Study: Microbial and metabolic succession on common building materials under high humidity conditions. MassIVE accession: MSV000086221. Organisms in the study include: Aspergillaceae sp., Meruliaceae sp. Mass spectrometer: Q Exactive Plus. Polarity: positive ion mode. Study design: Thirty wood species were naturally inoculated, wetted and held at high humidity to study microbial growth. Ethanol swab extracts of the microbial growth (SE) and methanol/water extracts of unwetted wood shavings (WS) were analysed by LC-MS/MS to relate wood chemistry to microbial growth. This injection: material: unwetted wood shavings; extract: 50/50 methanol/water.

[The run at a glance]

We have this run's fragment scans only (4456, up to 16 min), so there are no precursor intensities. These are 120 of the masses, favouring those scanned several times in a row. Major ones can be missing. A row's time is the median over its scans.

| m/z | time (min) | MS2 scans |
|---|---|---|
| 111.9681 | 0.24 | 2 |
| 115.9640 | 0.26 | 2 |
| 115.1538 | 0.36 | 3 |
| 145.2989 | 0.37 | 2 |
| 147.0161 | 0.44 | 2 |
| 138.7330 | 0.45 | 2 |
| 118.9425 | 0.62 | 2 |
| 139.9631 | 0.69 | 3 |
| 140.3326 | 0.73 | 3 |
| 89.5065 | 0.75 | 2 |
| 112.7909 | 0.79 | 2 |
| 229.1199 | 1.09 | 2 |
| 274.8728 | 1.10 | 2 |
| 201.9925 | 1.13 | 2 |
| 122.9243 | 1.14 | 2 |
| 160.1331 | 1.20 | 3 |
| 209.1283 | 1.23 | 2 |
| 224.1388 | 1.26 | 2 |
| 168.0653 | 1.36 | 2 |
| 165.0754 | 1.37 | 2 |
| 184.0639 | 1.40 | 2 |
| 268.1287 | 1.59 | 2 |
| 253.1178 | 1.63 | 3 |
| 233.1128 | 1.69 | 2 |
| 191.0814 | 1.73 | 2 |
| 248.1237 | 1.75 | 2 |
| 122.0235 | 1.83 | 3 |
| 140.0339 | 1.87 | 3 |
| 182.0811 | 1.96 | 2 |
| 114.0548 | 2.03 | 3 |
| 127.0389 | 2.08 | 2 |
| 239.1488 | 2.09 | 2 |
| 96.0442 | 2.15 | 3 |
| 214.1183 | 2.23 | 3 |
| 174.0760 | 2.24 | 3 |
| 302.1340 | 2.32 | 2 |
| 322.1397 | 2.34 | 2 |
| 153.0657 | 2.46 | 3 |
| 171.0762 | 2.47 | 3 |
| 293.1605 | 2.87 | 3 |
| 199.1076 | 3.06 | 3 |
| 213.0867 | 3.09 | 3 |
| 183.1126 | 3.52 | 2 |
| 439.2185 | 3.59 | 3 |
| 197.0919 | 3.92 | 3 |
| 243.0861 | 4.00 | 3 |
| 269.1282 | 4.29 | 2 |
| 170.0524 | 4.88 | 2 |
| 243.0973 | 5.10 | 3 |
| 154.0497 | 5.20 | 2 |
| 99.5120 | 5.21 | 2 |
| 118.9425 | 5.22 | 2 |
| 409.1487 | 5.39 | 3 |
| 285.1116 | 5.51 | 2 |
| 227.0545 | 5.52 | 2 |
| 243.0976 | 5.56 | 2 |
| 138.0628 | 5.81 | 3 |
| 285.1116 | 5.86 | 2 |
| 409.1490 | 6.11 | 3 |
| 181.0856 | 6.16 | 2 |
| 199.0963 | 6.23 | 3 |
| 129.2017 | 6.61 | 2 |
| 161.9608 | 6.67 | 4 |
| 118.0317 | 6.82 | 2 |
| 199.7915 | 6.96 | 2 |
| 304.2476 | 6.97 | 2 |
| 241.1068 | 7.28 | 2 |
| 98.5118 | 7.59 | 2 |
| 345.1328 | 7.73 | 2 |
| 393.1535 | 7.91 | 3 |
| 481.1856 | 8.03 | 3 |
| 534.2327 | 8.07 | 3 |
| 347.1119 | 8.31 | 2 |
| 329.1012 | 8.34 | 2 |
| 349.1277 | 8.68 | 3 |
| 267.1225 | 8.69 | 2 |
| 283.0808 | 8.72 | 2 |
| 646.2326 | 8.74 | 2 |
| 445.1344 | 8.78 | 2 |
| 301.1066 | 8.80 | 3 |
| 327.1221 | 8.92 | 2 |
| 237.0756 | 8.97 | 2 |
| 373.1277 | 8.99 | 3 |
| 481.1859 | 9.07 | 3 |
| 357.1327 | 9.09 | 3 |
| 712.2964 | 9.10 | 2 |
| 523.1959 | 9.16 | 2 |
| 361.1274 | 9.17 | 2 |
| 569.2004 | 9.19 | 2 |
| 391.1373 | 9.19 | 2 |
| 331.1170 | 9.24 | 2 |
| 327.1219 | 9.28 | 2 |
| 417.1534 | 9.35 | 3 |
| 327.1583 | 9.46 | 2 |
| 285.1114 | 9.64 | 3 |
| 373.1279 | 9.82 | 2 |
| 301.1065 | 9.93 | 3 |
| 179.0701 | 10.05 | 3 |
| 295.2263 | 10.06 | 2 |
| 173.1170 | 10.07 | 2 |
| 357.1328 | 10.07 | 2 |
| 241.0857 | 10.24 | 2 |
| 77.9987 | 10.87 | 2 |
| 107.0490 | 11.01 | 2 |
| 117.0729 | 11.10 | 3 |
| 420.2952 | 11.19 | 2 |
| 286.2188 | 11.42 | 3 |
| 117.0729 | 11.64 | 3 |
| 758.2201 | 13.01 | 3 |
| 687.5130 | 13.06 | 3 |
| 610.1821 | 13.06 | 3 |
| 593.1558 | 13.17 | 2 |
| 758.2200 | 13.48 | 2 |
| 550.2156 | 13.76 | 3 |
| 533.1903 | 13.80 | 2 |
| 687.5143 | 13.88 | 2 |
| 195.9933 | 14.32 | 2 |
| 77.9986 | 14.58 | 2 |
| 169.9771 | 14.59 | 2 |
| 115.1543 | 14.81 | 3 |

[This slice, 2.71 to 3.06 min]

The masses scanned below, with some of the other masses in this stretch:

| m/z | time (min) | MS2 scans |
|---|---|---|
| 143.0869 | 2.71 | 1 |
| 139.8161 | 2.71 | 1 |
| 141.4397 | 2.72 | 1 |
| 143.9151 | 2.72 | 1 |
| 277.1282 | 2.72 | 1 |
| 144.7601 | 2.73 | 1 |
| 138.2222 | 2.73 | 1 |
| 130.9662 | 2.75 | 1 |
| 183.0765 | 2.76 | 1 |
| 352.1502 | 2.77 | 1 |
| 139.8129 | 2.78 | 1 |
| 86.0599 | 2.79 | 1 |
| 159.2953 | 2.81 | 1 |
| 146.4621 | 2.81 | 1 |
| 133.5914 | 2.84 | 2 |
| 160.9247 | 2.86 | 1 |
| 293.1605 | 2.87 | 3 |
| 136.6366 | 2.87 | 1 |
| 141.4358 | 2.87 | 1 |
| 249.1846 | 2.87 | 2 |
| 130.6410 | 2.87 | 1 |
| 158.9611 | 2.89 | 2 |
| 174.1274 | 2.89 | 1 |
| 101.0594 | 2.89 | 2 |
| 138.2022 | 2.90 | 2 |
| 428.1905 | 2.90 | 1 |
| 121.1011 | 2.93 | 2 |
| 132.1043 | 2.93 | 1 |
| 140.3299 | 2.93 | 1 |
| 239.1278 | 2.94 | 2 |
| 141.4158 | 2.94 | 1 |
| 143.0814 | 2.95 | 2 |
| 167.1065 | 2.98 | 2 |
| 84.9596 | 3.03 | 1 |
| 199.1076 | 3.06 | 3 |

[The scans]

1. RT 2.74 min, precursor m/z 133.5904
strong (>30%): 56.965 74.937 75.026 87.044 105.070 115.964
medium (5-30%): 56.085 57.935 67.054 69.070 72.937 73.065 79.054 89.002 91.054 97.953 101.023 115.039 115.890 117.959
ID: No confident match or formula.

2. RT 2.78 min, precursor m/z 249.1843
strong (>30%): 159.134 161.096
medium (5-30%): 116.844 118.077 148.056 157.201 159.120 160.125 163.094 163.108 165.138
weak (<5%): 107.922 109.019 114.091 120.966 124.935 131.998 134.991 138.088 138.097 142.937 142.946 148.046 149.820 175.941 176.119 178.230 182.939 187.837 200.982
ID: C16H25O2+; most likely C16H24O2 as [M+H]+. No structure assigned. Confidence 0.79.
Assigned peaks: 118.077 = C9H10+•; 161.096 = C11H13O+ (loss of C5H12O)

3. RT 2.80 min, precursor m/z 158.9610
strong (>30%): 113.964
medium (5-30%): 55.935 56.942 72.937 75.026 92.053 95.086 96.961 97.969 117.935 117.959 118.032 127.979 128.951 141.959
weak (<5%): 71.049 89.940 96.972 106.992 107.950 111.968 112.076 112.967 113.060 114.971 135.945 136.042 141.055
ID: Likely inorganic or metal-containing ion. Confidence 0.80.

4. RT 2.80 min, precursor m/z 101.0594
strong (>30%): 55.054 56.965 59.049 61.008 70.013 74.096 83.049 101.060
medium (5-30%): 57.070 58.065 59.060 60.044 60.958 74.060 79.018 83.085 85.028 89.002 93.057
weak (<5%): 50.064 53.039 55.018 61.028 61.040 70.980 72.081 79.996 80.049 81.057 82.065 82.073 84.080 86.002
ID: C5H9O2+; most likely C5H8O2 as [M+H]+. No structure assigned.

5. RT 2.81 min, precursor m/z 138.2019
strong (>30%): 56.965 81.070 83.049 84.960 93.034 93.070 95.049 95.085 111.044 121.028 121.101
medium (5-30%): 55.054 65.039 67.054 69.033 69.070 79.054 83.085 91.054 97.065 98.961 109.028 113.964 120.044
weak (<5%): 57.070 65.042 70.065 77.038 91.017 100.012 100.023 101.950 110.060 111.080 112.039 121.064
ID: No confident match or formula.

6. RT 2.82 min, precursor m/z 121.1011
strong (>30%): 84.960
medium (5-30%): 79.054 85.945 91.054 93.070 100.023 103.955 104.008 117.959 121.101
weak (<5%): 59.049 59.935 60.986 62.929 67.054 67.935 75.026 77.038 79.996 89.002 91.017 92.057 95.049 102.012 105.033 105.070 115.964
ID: Ion formula probably C9H13+. Some main peaks are unassigned, so the spectrum may be mixed.

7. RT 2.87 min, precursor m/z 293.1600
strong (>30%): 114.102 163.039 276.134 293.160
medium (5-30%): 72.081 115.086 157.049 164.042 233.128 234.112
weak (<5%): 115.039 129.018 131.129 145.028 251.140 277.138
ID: Tentatively Caffeoylagmatine, NC(N)=NCCCCNC(=O)C=Cc1ccc(O)c(O)c1 or a related isomer (C14H20N4O3, [M+H]+). Confidence 0.52.
Assigned peaks: 72.081 = C4H10N+; 114.102 = C5H12N3+; 115.039 = C5H7O3+; 115.086 = C5H11N2O+; 131.129 = C5H15N4+; 163.039 = C9H7O3+; 233.128 = C13H17N2O2+ (loss of CH4N2O); 234.112 = C13H16NO3+ (loss of CH5N3); 276.134 = C14H18N3O3+ (loss of NH3); 293.160 = C14H21N4O3+ precursor
Candidates for C14H20N4O3 [M+H]+, with the chance of each: Caffeoylagmatine, NC(N)=NCCCCNC(=O)C=Cc1ccc(O)c(O)c1 (0.39); none of these (0.61)

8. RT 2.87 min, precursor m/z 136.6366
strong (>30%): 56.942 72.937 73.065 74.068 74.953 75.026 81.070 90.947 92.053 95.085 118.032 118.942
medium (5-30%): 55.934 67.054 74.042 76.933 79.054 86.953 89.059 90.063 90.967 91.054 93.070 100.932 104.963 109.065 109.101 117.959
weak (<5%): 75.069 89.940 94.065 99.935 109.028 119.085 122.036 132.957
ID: Unassigned.

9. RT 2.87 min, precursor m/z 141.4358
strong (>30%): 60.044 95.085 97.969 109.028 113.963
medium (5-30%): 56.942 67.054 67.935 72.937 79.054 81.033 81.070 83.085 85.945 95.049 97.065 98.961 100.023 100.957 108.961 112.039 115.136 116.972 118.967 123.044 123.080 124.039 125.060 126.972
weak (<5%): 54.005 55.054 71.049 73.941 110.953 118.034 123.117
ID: No confident match or formula.

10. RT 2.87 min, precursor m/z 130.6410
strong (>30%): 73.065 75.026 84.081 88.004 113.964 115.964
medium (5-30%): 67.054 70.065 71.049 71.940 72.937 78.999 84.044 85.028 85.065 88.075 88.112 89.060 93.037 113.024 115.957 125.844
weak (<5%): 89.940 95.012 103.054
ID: No annotation.

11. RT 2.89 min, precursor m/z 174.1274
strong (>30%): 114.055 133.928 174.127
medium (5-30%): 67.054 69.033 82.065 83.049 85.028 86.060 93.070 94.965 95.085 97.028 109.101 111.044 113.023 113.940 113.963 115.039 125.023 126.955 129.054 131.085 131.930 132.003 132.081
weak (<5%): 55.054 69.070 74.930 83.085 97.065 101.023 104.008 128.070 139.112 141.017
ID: Ion formula probably C12H16N+. A better scan would help confirm this. Some main peaks are unassigned, so the spectrum may be mixed.

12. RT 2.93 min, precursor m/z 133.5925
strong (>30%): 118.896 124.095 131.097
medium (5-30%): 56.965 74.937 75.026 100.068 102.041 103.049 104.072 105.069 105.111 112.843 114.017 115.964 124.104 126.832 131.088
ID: No confident match or formula.

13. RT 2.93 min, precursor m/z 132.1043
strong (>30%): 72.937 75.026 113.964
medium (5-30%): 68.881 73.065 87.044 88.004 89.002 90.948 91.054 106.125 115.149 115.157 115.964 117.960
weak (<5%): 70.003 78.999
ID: Not annotated.

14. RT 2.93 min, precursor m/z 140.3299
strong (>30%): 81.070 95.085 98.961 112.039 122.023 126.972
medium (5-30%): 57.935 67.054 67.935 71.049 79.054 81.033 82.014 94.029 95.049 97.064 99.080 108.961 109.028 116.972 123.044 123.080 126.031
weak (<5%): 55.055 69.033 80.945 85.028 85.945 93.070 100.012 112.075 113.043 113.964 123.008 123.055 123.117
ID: Not annotated.

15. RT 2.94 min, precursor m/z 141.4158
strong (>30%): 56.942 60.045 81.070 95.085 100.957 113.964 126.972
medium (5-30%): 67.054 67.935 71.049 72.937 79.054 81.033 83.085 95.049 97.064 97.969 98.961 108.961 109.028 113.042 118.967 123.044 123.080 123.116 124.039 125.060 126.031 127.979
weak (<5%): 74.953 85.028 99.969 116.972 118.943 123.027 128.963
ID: Not annotated.

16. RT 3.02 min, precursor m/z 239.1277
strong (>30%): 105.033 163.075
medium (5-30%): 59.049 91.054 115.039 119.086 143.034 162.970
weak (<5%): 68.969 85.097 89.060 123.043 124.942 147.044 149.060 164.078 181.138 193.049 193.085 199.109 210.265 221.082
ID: C13H19O4+; most likely C13H18O4 as [M+H]+. No structure assigned. Confidence 0.96.
Assigned peaks: 59.049 = C3H7O+; 91.054 = C7H7+; 105.033 = C7H5O+; 115.039 = C5H7O3+; 119.086 = C9H11+; 143.034 = C6H7O4+ (loss of C7H12); 149.060 = C9H9O2+ (loss of C4H10O2); 163.075 = C10H11O2+ (loss of C3H8O2); 193.085 = C11H13O3+ (loss of C2H6O)
Candidates for C13H18O4 [M+H]+, with the chance of each: 2-[2-(2-methoxyethoxy)ethoxy]-1-phenylethanone, COCCOCCOCC(=O)c1ccccc1 (0.14); 1-(2-hydroxypropoxy)propan-2-yl benzoate, CC(O)COCC(C)OC(=O)c1ccccc1 (0.09); none of these (0.77)

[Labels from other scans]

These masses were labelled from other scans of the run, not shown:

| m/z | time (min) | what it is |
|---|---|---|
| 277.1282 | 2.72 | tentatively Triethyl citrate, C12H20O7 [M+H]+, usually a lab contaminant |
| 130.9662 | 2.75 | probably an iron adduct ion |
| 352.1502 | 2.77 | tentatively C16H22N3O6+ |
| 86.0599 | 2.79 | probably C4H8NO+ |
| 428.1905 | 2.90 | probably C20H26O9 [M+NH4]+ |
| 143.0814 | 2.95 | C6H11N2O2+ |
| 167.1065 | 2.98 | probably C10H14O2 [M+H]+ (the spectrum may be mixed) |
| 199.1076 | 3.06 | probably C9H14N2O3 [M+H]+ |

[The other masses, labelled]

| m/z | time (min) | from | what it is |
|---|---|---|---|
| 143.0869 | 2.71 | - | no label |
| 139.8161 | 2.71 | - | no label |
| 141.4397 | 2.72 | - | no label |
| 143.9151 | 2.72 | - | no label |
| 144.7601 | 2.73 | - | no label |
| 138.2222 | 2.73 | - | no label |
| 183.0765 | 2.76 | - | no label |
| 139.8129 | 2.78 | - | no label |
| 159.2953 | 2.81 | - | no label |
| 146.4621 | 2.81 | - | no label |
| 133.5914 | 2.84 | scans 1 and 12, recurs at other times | no label (perhaps background, or a peak's tail) |
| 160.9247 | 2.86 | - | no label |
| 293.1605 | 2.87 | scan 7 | tentatively Caffeoylagmatine or an isomer, C14H20N4O3 [M+H]+ |
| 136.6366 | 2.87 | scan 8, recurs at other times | no label (perhaps background, or a peak's tail) |
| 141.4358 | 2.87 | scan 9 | no label |
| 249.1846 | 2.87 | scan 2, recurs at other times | probably C16H24O2 [M+H]+ (perhaps background, or a peak's tail) |
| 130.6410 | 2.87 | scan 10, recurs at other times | no label (perhaps background, or a peak's tail) |
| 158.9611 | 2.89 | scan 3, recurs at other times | probably an inorganic or metal-containing ion (perhaps background, or a peak's tail) |
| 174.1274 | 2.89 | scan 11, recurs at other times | tentatively C12H16N+ (the spectrum may be mixed) (perhaps background, or a peak's tail) |
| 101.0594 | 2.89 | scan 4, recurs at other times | probably C5H8O2 [M+H]+ (perhaps background, or a peak's tail) |
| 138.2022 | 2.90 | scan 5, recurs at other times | no label (perhaps background, or a peak's tail) |
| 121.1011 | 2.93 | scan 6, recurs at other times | tentatively C9H13+ (the spectrum may be mixed) (perhaps background, or a peak's tail) |
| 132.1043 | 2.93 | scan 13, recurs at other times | no label (perhaps background, or a peak's tail) |
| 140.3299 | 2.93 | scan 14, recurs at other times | no label (perhaps background, or a peak's tail) |
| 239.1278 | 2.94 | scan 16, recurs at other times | probably C13H18O4 [M+H]+ (perhaps background, or a peak's tail) |
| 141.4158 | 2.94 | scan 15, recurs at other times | no label (perhaps background, or a peak's tail) |
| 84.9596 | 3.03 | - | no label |